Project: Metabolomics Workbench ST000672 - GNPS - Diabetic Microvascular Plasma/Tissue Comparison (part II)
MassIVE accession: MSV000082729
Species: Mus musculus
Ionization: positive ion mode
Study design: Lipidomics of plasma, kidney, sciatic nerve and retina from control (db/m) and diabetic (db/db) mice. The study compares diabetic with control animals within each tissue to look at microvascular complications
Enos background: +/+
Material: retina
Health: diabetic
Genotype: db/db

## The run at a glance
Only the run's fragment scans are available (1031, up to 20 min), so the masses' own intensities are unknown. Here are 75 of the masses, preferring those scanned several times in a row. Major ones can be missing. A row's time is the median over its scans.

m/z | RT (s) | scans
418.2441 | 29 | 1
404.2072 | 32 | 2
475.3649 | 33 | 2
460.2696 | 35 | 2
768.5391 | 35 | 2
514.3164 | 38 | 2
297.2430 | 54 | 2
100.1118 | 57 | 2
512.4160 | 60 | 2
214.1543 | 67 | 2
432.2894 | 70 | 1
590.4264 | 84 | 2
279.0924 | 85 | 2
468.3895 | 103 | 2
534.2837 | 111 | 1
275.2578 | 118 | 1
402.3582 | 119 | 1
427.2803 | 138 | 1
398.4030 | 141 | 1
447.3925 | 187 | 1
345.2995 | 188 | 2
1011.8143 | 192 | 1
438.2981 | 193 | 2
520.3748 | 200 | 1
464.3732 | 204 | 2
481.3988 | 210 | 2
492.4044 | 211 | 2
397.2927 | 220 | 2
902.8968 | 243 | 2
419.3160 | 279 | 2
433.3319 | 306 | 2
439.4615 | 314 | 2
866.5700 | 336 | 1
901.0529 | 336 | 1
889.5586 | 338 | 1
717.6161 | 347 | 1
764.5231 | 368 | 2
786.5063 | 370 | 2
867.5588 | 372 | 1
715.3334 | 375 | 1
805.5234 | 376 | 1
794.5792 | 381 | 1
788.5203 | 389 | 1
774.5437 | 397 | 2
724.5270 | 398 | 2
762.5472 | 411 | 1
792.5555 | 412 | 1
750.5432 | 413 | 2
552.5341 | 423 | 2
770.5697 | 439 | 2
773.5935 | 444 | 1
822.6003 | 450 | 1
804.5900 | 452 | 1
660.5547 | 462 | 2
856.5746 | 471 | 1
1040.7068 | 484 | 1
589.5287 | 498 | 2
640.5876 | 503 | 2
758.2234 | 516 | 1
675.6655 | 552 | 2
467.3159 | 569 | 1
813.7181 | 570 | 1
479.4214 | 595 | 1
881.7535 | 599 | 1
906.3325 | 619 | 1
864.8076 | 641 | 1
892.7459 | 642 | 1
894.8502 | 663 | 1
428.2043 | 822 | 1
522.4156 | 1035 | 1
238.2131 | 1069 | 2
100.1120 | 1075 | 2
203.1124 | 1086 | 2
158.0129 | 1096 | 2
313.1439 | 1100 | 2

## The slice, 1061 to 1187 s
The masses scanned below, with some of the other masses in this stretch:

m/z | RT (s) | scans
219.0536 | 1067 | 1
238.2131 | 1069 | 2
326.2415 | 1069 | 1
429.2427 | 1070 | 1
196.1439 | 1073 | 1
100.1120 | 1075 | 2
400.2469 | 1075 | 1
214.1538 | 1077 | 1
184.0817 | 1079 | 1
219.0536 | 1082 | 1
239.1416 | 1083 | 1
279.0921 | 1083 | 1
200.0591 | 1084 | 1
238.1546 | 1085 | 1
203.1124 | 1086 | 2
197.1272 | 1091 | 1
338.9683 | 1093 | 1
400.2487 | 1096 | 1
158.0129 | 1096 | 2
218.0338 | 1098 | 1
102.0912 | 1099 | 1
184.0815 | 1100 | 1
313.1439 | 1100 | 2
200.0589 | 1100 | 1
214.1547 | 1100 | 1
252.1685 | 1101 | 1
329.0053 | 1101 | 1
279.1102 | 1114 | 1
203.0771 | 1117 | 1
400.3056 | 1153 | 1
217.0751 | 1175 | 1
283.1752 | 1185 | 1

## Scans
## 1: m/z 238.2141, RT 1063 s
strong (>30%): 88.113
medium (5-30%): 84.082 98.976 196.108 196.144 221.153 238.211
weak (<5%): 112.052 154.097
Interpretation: Small ions: 88.113 C5H14N+.

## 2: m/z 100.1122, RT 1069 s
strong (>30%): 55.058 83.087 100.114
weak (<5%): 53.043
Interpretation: The ion is C6H14N+.

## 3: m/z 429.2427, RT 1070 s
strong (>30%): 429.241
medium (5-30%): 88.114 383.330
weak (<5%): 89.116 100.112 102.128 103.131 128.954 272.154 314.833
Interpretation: Small ions: 102.128 C6H16N+, 100.112 C6H14N+.

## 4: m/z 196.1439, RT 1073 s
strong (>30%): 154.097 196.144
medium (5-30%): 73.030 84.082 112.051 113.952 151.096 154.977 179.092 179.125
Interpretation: Tentative composition C10H18N3O+. Another ion of the same compound would help confirm this. Estimated probability 0.67.
Peak assignments:
  196.144 = C10H18N3O+ (precursor)
  154.097 = C7H12N3O+ (C3H6 lost)
  112.051 = C4H6N3O+ (C6H12 lost)
  84.082 = C5H10N+

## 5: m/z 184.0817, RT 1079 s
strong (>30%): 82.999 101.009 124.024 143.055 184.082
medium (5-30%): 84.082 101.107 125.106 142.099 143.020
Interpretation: Small ions: 84.082 C5H10N+.

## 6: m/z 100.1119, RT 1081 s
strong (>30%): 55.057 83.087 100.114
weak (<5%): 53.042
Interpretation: The ion is C6H14N+.

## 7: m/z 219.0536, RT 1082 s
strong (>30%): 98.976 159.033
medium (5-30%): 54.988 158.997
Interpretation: Likely metal adduct ion. Estimated probability 0.60.

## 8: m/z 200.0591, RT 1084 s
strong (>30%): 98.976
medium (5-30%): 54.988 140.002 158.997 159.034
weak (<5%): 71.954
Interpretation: Probably not a sample metabolite as such: calcium adduct ion, CaC7H14NO3+. Estimated probability 0.58.

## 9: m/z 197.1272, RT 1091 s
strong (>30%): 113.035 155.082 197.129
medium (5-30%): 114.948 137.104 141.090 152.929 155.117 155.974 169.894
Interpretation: Tentative composition C10H17N2O2+. A better scan would help confirm this.

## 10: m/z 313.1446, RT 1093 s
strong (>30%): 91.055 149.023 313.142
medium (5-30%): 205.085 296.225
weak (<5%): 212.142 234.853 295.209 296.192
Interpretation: [M+H]+ of C19H20O4; probably Benzyl butyl phthalate, CCCCOC(=O)c1ccccc1C(=O)OCc1ccccc1 or a near isomer. Estimated probability 0.80.
Candidates for C19H20O4 [M+H]+, with the chance of each:
  44% Benzyl butyl phthalate, CCCCOC(=O)c1ccccc1C(=O)OCc1ccccc1
  56% something else
Peak assignments:
  313.142 = C19H21O4+ (precursor)
  205.085 = C12H13O3+
  149.023 = C8H5O3+
  91.055 = C7H7+

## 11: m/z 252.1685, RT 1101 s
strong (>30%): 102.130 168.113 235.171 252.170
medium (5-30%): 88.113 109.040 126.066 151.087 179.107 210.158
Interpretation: Mass differences fit C2H2O to 210.158. Small ions: 88.113 C5H14N+.

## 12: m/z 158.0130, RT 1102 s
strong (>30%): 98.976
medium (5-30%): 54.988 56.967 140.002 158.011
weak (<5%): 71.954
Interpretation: Likely inorganic or metal-containing ion. Estimated probability 0.80.

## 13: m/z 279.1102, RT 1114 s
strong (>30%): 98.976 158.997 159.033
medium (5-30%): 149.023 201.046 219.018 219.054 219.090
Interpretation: Likely metal adduct ion. Estimated probability 0.79.

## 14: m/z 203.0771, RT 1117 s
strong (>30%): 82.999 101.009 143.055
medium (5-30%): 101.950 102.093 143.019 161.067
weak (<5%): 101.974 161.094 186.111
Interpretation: Mass differences fit C2H4O2 to 143.055.

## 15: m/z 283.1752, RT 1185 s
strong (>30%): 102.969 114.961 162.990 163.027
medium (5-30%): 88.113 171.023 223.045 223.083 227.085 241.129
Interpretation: Mass differences fit C3H6 to 241.129. Small ions: 88.113 C5H14N+.

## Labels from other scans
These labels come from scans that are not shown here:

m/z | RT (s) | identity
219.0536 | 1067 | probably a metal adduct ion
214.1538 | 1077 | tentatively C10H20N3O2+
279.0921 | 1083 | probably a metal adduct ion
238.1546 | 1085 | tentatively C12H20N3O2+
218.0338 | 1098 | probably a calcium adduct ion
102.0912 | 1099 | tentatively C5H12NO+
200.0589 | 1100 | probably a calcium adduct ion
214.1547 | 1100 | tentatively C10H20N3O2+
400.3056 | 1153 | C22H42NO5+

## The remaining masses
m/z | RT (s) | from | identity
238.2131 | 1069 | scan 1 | unknown
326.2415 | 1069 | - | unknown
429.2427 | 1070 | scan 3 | unknown
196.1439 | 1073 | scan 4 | tentatively C10H18N3O+
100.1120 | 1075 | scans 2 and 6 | probably C6H14N+
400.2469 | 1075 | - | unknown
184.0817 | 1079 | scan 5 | unknown
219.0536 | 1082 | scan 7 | probably a metal adduct ion
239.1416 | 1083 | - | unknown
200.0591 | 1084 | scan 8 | probably a calcium adduct ion
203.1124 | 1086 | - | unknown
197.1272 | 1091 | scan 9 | tentatively C10H17N2O2+
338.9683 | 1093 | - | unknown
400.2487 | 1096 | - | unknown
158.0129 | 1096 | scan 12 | probably an inorganic or metal-containing ion
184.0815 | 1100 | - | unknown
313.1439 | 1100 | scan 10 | likely Benzyl butyl phthalate or an isomer, C19H20O4 [M+H]+, usually a lab contaminant
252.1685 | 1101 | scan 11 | unknown
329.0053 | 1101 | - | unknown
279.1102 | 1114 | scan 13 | probably a metal adduct ion
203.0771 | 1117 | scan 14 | unknown
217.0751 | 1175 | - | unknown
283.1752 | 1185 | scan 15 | unknown